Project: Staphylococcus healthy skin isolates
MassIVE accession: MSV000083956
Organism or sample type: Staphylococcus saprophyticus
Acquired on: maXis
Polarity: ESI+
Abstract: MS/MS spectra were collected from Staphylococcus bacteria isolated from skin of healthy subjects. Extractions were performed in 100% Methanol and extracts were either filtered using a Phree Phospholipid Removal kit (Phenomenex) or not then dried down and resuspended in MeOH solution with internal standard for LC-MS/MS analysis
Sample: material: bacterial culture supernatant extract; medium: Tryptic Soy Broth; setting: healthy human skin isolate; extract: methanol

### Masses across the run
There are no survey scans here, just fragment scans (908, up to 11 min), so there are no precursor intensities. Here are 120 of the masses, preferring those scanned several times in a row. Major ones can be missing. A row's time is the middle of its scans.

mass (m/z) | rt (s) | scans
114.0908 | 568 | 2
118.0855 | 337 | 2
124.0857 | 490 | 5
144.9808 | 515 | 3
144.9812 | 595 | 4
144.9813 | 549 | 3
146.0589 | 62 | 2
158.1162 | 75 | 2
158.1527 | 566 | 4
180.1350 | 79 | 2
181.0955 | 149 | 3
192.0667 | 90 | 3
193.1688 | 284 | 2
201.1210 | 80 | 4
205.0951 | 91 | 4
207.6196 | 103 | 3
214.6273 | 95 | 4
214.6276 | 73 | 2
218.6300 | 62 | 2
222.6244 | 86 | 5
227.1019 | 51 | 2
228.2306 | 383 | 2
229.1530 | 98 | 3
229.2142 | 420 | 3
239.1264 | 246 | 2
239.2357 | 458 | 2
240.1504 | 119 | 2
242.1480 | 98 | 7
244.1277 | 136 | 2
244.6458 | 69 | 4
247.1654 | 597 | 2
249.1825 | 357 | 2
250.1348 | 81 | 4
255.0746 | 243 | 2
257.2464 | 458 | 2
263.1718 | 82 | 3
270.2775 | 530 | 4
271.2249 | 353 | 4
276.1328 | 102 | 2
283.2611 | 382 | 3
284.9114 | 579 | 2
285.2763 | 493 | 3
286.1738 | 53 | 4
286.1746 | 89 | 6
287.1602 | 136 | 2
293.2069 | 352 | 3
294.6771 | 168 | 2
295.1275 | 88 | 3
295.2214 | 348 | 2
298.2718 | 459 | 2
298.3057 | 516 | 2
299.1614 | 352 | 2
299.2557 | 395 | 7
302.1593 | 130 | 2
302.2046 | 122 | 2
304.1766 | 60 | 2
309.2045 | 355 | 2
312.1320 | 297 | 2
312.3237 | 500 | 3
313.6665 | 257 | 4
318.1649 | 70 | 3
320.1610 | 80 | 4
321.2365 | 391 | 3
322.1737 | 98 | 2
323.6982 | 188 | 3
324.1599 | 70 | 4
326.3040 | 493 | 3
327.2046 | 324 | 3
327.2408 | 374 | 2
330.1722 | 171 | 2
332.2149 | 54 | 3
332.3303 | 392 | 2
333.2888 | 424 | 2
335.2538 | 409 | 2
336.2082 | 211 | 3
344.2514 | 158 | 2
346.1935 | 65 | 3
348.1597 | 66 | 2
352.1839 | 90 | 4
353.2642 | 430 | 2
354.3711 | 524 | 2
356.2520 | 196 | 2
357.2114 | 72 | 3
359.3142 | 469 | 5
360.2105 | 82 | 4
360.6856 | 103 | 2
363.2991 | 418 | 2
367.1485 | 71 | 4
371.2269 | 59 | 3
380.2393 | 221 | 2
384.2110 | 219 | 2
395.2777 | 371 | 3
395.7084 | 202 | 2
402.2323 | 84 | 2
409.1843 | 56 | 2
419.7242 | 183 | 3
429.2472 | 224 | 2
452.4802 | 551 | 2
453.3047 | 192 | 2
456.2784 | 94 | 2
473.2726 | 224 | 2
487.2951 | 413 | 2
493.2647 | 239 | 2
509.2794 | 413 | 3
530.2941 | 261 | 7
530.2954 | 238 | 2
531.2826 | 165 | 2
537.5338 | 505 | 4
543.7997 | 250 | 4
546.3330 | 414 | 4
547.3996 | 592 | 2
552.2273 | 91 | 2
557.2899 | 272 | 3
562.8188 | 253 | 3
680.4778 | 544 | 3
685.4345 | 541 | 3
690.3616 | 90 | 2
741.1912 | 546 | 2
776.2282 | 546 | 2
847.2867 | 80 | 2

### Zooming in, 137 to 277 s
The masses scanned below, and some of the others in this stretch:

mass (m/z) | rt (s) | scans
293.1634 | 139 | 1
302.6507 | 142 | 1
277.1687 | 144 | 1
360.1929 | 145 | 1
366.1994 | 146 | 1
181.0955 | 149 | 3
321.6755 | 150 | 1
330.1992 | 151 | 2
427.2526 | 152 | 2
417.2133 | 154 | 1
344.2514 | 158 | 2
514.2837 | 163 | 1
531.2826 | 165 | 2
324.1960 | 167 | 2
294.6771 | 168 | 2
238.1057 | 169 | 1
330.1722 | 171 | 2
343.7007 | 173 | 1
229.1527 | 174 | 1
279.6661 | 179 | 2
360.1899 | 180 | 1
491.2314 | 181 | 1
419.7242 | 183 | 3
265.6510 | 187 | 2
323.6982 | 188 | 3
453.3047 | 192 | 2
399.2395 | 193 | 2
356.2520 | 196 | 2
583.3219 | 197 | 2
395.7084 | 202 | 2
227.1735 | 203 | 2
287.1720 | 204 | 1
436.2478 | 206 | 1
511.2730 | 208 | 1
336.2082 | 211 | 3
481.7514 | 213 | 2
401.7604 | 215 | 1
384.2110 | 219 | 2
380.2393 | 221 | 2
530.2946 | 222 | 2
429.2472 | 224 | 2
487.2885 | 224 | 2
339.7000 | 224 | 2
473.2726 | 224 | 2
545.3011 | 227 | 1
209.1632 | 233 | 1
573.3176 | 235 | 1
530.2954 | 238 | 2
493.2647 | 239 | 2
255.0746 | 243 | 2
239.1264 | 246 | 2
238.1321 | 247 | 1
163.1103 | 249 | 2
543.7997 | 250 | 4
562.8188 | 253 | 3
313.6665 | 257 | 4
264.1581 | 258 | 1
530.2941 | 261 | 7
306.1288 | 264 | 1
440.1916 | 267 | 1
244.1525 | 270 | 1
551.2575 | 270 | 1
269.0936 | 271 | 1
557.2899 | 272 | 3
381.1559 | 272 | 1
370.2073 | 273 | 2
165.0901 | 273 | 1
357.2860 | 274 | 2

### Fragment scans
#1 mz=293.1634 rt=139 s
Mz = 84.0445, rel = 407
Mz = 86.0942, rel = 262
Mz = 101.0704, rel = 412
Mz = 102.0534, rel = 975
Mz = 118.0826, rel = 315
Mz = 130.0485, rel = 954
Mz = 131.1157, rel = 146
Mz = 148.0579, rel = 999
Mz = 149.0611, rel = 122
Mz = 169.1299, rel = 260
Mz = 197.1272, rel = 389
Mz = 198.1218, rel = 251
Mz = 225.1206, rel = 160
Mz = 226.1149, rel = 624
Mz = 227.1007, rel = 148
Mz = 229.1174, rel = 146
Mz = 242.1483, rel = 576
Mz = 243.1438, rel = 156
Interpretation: Fragments with one fitting formula: 102.0534 C4H8NO2+, 101.0704 C4H9N2O+. Candidate ion formulas, none certain: C11H25N4O3S+ 0.08.

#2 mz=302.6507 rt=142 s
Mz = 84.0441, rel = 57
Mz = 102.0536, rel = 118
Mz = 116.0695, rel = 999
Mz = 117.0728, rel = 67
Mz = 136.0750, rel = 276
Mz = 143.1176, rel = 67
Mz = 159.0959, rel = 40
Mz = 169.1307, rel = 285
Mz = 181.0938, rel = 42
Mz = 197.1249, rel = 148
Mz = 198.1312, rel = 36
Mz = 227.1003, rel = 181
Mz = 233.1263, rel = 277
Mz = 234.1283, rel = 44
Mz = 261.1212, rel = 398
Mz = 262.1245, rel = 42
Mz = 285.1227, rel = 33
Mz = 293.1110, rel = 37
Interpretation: Fragments with one fitting formula: 102.0536 C4H8NO2+.

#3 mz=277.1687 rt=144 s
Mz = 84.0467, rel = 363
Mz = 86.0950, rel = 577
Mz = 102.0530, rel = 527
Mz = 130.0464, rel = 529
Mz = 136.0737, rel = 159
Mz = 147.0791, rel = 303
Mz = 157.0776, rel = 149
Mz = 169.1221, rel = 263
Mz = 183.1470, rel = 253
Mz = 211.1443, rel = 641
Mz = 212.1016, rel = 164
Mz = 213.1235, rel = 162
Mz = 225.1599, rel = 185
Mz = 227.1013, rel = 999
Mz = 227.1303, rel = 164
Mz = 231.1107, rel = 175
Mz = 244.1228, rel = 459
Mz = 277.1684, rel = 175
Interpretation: Fragments with one fitting formula: 102.0530 C4H8NO2+, 86.0950 C5H12N+. Often a marker: 86.0950 (leucine or isoleucine immonium); isomers are possible.

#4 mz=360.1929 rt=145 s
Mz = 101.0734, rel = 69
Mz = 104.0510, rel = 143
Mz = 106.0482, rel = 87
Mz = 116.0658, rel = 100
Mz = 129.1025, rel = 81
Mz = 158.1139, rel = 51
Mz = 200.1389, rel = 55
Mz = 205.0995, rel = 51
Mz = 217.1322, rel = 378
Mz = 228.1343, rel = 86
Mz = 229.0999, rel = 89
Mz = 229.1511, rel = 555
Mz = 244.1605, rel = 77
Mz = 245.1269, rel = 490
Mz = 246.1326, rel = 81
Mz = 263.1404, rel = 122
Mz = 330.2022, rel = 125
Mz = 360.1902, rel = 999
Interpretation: The ion is C19H26N3O4+. Class: Polypeptides. A better scan would help confirm this.
Fragment ions: m/z 104.0510 C7H6N+; m/z 106.0482 C3H8NO3+; m/z 129.1025 C6H13N2O+; m/z 200.1389 C9H18N3O2+; m/z 205.0995 C16H13+; m/z 217.1322 C13H17N2O+; m/z 228.1343 C10H18N3O3+; m/z 229.0999 C18H13+; m/z 245.1269 C14H17N2O2+; m/z 263.1404 C14H19N2O3+; m/z 360.1902 precursor

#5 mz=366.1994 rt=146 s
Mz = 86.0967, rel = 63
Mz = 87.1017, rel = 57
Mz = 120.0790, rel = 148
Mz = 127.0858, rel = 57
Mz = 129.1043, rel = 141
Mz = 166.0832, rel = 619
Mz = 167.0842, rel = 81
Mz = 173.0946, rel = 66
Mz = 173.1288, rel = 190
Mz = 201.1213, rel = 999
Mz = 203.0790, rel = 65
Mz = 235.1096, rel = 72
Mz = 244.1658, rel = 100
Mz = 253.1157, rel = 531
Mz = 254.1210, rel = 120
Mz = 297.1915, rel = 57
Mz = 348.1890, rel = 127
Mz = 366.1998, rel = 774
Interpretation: Ion C18H28N3O5+, likely [M+H]+ of C18H27N3O5; structure open.
Chance of each structure for C18H27N3O5 [M+H]+: Ile-Ser-Phe, CCC(C)C(N)C(=O)NC(CO)C(=O)NC(Cc1ccccc1)C(=O)O (0.06); Leu-Ser-Phe, CC(C)CC(N)C(=O)NC(CO)C(=O)NC(Cc1ccccc1)C(=O)O (0.05); not listed (0.89)
Fragment ions: m/z 86.0967 C5H12N+; m/z 120.0790 C8H10N+; m/z 127.0858 C6H11N2O+; m/z 173.1288 C8H17N2O2+; m/z 201.1213 C9H17N2O3+; m/z 244.1658 C11H22N3O3+; m/z 253.1157 C12H17N2O4+; m/z 348.1890 C18H26N3O4+; m/z 366.1998 precursor

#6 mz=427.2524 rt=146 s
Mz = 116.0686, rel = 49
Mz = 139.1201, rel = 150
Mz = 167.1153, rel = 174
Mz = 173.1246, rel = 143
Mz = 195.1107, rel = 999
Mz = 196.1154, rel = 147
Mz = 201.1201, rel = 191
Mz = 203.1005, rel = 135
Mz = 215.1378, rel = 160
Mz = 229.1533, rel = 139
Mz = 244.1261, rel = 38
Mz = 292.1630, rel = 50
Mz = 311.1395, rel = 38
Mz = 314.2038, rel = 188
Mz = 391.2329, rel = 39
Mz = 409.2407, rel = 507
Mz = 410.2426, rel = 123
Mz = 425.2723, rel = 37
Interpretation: Tentative composition C20H35N4O6+. A better scan would help confirm this.
Fragment ions: m/z 167.1153 C4H15N4O3+; m/z 203.1005 C8H15N2O4+; m/z 215.1378 C10H19N2O3+; m/z 229.1533 C11H21N2O3+; m/z 292.1630 C15H22N3O3+; m/z 314.2038 C15H28N3O4+; m/z 409.2407 C20H33N4O5+

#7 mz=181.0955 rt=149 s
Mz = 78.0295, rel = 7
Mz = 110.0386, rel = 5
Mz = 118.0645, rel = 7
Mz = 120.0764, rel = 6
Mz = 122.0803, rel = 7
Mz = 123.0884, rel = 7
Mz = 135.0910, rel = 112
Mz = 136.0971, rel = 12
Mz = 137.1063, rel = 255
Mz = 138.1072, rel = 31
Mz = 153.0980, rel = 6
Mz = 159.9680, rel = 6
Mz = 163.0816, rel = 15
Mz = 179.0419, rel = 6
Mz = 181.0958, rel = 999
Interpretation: The ion is C9H13N2O2+. A better scan would help confirm this.
Fragment ions: m/z 135.0910 C8H11N2+; m/z 137.1063 C8H13N2+; m/z 181.0958 precursor

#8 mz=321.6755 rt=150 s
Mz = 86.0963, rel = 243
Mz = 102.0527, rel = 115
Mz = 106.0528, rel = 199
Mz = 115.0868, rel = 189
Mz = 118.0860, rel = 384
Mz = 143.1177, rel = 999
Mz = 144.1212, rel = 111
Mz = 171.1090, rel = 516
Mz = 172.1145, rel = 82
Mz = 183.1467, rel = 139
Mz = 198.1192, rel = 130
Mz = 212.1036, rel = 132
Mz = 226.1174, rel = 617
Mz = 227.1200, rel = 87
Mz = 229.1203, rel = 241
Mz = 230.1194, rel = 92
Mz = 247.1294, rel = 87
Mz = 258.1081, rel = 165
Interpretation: Fragments with one fitting formula: 118.0860 C5H12NO2+, 115.0868 C5H11N2O+, 86.0963 C5H12N+. Often a marker: 86.0963 (leucine or isoleucine immonium); isomers are possible.

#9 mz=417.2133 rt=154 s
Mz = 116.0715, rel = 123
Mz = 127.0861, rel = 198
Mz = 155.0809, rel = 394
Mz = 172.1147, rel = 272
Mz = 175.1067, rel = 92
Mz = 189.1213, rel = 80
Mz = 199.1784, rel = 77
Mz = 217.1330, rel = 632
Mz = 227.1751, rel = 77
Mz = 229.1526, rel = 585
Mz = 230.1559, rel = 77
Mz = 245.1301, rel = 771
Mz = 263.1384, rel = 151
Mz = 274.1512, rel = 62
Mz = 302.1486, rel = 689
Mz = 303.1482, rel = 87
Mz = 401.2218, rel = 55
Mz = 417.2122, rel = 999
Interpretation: Ion C21H29N4O5+, likely [M+H]+ of C21H28N4O5; structure open.
Chance of each structure for C21H28N4O5 [M+H]+: NCC(=O)N1CCCC1C(=O)NC(Cc1ccccc1)C(=O)N1CCCC1C(=O)O (in silico) (0.12); not listed (0.88)
Fragment ions: m/z 116.0715 C5H10NO2+; m/z 127.0861 C6H11N2O+; m/z 155.0809 C7H11N2O2+; m/z 175.1067 C7H15N2O3+; m/z 189.1213 C8H17N2O3+; m/z 199.1784 C11H23N2O+; m/z 217.1330 C13H17N2O+; m/z 227.1751 C12H23N2O2+; m/z 229.1526 C11H21N2O3+; m/z 263.1384 C14H19N2O3+; m/z 302.1486 C16H20N3O3+; m/z 417.2122 precursor

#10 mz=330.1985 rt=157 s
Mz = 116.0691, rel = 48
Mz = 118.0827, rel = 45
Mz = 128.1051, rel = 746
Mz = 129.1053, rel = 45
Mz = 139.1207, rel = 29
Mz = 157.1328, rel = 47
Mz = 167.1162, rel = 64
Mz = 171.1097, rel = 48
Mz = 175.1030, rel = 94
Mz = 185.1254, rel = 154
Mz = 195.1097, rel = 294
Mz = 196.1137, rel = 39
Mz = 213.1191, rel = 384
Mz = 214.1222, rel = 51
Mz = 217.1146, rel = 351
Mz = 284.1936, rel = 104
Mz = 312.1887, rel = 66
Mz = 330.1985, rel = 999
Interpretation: Tentative composition C15H28N3O5+.
Fragment ions: m/z 116.0691 C5H10NO2+; m/z 128.1051 C7H14NO+; m/z 157.1328 C8H17N2O+; m/z 167.1162 C9H15N2O+; m/z 284.1936 C14H26N3O3+; m/z 312.1887 C15H26N3O4+; m/z 330.1985 precursor

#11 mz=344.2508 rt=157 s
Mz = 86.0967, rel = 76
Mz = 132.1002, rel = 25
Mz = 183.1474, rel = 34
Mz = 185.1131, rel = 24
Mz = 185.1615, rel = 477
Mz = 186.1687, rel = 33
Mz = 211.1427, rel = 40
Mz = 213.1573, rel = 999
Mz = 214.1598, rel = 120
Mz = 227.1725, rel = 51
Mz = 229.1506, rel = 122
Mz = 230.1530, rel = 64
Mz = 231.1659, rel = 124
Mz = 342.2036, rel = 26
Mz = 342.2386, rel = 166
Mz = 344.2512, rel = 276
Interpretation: Tentatively Ile-Val-Leu, CCC(C)C(N)C(=O)NC(C(=O)NC(CC(C)C)C(=O)O)C(C)C or a related isomer (C17H33N3O4, [M+H]+).

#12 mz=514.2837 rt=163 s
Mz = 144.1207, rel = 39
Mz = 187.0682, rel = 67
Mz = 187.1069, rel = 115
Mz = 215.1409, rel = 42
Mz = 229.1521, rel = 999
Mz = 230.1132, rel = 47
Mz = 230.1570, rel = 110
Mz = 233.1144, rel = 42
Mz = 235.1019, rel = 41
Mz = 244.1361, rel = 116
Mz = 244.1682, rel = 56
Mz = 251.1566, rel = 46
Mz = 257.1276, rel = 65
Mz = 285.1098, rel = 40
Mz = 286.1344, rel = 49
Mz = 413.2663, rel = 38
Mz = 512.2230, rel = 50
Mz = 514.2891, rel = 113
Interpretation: Ion C23H40N5O8+, likely [M+H]+ of C23H39N5O8; structure open. A better scan would help confirm this.
Fragment ions: m/z 187.1069 C8H15N2O3+; m/z 229.1521 C11H21N2O3+; m/z 230.1132 C9H16N3O4+; m/z 235.1019 C7H15N4O5+; m/z 244.1682 C16H22NO+; m/z 251.1566 C17H19N2+; m/z 257.1276 C15H17N2O2+; m/z 286.1344 C7H20N5O7+; m/z 514.2891 precursor

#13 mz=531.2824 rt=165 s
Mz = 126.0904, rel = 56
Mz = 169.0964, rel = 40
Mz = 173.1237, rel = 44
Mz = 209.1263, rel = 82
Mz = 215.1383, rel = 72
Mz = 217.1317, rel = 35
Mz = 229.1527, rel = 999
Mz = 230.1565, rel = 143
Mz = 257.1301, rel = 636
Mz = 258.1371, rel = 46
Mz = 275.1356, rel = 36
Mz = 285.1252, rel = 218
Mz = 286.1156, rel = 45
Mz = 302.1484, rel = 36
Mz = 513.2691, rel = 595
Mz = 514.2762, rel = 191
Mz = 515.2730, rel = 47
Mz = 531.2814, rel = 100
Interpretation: Mass differences fit H2O to 513.2691. Candidate ion formulas, none certain: C25H44N2O8P+ 0.29.

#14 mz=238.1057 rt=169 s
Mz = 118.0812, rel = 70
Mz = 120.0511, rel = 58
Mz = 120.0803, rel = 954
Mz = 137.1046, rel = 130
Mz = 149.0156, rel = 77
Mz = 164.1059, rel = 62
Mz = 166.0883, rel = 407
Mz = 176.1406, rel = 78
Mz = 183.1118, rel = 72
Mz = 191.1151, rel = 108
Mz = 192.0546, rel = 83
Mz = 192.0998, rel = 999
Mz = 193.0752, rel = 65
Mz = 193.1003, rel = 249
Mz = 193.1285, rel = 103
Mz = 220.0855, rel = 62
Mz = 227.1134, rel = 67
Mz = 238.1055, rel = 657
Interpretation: Tentatively N-lactoyl-phenylalanine, CC(O)C(=O)NC(Cc1ccccc1)C(=O)O (C12H15NO4, [M+H]+). A better scan would help confirm this.
Chance of each structure for C12H15NO4 [M+H]+: N-lactoyl-phenylalanine, CC(O)C(=O)NC(Cc1ccccc1)C(=O)O (0.57); 3-hydroxypropionyl phenylalanine, O=C(CCO)NC(Cc1ccccc1)C(=O)O (0.06); not listed (0.37)
Fragment ions: m/z 120.0803 C8H10N+; m/z 164.1059 C10H14NO+; m/z 192.0998 C11H14NO2+; m/z 238.1055 precursor

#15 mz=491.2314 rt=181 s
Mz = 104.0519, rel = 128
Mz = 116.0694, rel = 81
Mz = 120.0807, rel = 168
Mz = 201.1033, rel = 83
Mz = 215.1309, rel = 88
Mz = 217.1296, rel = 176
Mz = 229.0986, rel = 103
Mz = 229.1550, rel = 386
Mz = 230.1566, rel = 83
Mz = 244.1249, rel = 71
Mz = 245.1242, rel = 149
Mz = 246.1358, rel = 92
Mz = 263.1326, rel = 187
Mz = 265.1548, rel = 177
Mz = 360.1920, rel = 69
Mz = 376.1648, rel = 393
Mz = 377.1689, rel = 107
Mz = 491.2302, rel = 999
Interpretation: Tentative composition C24H35N4O5S+.
Chance of each structure for C24H34N4O5S [M+H]+: CSCCC(N)C(=O)N1CCCC1C(=O)NC(Cc1ccccc1)C(=O)N1CCCC1C(=O)O (in silico) (0.11); not listed (0.89)
Fragment ions: m/z 104.0519 C4H10NS+; m/z 116.0694 C5H10NO2+; m/z 120.0807 C8H10N+; m/z 217.1296 C8H17N4O3+; m/z 229.1550 C11H21N2O3+; m/z 245.1242 C9H17N4O4+; m/z 491.2302 precursor

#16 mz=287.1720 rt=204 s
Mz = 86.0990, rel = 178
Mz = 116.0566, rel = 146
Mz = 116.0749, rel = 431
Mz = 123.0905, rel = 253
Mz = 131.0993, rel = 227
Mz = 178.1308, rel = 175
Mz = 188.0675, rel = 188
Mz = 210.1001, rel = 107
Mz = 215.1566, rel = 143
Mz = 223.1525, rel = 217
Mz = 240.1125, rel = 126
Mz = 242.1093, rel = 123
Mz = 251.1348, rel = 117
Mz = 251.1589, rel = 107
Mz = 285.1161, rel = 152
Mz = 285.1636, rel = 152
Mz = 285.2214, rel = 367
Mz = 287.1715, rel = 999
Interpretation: Tentative composition C17H23N2O2+. A better scan would help confirm this. Much of the strong signal is not assigned to this ion.

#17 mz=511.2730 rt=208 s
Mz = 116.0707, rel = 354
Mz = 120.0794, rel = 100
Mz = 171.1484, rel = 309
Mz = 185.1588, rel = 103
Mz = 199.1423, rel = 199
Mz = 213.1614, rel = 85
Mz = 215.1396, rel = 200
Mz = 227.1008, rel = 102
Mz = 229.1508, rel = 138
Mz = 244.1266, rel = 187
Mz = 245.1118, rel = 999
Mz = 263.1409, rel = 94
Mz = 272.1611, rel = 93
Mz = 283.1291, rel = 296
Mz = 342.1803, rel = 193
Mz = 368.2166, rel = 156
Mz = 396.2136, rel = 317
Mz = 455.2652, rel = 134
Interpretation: Fragments with one fitting formula: 116.0707 C5H10NO2+.

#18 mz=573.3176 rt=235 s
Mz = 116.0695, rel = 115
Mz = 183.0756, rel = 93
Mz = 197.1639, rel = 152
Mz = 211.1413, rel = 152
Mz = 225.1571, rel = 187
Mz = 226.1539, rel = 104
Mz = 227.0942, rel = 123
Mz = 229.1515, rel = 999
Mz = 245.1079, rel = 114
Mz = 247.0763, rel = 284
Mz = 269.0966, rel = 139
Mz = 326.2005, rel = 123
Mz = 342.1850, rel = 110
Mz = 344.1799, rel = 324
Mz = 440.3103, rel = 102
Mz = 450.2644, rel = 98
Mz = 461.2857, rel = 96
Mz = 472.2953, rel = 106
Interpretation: Fragments with one fitting formula: 116.0695 C5H10NO2+.

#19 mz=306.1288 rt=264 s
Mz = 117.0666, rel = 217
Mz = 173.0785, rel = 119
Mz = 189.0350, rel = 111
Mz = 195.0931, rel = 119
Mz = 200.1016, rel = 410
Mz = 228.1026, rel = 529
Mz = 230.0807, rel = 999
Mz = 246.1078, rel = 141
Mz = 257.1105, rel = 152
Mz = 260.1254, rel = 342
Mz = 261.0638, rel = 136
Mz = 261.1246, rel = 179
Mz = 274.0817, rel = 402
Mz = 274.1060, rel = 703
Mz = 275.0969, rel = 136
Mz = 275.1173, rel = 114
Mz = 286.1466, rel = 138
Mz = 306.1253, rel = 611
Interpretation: Mass differences fit CH2O2 to 260.1254, C2H4O2 to 246.1078.

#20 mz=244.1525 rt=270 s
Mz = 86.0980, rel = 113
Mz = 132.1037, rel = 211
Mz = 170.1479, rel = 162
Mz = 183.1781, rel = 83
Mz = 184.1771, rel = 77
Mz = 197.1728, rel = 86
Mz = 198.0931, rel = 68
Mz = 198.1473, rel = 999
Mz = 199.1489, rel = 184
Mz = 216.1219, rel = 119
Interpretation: Tentative composition C12H22NO4+. Class: Carboxylic acids and derivatives. A better scan would help confirm this.
Fragment ions: m/z 86.0980 C5H12N+; m/z 198.1473 C11H20NO2+; m/z 216.1219 C10H18NO4+

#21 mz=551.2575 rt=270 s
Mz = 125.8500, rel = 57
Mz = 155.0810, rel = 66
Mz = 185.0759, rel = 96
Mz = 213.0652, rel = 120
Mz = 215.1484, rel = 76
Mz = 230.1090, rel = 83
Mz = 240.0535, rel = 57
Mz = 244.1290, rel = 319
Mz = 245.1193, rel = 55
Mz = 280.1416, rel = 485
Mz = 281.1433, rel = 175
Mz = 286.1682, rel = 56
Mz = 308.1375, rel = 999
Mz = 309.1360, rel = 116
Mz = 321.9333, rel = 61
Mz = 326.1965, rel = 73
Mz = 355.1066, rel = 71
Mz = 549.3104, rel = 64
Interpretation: Ion C28H35N6O6+, likely [M+H]+ of C28H34N6O6; structure open. A better scan would help confirm this.
Fragment ions: m/z 155.0810 C7H11N2O2+; m/z 213.0652 C12H9N2O2+; m/z 215.1484 C9H19N4O2+; m/z 244.1290 C10H18N3O4+; m/z 286.1682 C15H20N5O+; m/z 355.1066 C17H15N4O5+

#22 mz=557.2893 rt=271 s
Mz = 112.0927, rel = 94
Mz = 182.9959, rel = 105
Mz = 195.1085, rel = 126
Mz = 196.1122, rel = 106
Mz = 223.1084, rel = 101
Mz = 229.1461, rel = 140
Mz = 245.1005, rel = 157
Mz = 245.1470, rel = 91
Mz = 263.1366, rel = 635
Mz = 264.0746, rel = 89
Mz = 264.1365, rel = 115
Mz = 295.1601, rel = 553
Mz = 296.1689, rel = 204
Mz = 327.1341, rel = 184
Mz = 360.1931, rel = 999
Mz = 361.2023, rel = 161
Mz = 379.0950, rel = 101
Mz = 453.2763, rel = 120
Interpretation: Tentative composition C29H41N4O7+. A better scan would help confirm this.
Fragment ions: m/z 195.1085 C5H15N4O4+; m/z 196.1122 C14H14N+; m/z 223.1084 C11H15N2O3+; m/z 229.1461 C13H17N4+; m/z 245.1470 C11H21N2O4+; m/z 264.0746 C15H10N3O2+; m/z 295.1601 C10H23N4O6+; m/z 296.1689 C12H26NO7+; m/z 327.1341 C18H19N2O4+; m/z 453.2763 C27H37N2O4+

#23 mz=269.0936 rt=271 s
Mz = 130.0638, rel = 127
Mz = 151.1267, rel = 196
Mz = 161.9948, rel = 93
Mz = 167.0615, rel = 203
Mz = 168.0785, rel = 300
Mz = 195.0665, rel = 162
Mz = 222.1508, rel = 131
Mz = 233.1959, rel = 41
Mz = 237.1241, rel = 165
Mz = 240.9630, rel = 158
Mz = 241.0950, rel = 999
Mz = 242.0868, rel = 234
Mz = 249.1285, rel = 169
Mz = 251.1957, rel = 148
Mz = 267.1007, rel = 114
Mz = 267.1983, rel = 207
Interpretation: Tentative composition C15H13N2O3+. A better scan would help confirm this.

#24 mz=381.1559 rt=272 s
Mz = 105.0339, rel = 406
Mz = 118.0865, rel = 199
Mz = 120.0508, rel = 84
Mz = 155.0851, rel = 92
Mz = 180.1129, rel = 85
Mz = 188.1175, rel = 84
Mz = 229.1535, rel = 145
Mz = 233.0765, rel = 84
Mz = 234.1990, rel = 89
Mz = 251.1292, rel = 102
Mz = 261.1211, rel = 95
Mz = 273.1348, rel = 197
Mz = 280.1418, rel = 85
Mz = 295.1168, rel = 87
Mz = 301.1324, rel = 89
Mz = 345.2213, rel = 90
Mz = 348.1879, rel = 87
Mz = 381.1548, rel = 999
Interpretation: Fragments with one fitting formula: 118.0865 C5H12NO2+.

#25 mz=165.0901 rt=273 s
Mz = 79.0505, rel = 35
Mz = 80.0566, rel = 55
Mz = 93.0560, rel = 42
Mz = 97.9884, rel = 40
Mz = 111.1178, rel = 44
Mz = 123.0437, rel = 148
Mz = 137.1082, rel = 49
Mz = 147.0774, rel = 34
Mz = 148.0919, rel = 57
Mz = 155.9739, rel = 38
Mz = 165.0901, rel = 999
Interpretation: Tentatively Propyl benzoate, CCCOC(=O)c1ccccc1 (C10H12O2, [M+H]+).

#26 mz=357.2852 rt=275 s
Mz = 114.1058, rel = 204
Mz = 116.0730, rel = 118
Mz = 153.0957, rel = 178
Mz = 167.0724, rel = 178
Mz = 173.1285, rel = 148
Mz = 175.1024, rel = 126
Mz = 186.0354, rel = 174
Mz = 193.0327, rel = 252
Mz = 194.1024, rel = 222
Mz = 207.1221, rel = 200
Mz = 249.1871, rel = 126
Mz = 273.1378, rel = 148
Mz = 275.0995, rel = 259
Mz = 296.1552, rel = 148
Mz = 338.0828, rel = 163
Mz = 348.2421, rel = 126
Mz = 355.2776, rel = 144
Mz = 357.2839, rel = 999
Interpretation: Tentative composition C18H37N4O3+. A better scan would help confirm this.

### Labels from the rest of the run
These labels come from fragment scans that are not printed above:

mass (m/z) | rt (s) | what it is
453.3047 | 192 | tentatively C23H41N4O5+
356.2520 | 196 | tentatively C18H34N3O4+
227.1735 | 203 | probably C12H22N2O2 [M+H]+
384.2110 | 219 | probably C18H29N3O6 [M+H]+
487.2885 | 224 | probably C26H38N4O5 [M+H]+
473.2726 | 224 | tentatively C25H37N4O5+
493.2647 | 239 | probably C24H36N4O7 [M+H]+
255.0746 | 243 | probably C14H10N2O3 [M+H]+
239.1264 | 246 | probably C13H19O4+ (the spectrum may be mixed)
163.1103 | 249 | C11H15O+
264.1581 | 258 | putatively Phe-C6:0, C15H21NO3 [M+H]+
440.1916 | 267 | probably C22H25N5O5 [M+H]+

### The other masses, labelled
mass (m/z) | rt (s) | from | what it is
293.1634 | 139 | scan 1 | unknown
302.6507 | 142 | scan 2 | unknown
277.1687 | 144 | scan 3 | unknown
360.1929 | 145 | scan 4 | probably C19H26N3O4+
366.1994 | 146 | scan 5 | probably C18H27N3O5 [M+H]+
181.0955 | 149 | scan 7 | probably C9H13N2O2+
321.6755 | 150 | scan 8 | unknown
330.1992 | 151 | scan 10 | tentatively C15H28N3O5+
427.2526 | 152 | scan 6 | tentatively C20H35N4O6+
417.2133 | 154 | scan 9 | probably C21H28N4O5 [M+H]+
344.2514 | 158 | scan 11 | tentatively Ile-Val-Leu or an isomer, C17H33N3O4 [M+H]+
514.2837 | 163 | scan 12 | probably C23H39N5O8 [M+H]+
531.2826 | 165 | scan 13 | unknown
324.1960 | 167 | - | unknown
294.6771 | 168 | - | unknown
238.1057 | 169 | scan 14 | tentatively N-lactoyl-phenylalanine, C12H15NO4 [M+H]+
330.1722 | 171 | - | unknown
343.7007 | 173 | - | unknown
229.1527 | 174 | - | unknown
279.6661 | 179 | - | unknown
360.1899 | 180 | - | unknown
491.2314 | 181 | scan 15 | tentatively C24H35N4O5S+
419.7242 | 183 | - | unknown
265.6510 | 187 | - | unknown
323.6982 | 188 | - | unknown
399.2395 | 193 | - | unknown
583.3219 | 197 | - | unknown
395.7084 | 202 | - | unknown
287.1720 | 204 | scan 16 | tentatively C17H23N2O2+ (the spectrum may be mixed)
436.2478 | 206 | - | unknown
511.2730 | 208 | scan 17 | unknown
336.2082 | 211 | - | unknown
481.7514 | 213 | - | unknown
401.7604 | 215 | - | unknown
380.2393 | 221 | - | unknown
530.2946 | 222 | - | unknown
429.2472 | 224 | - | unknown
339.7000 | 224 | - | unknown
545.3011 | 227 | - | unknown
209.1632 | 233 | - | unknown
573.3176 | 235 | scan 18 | unknown
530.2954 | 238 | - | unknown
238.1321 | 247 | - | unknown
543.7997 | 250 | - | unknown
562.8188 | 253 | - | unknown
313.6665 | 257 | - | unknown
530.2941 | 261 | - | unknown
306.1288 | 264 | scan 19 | unknown
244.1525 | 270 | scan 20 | tentatively C12H22NO4+
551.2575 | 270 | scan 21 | probably C28H34N6O6 [M+H]+
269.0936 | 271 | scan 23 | tentatively C15H13N2O3+
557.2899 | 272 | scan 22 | tentatively C29H41N4O7+
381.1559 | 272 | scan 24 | unknown
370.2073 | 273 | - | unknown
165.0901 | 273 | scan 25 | tentatively Propyl benzoate, C10H12O2 [M+H]+
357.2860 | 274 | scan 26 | tentatively C18H37N4O3+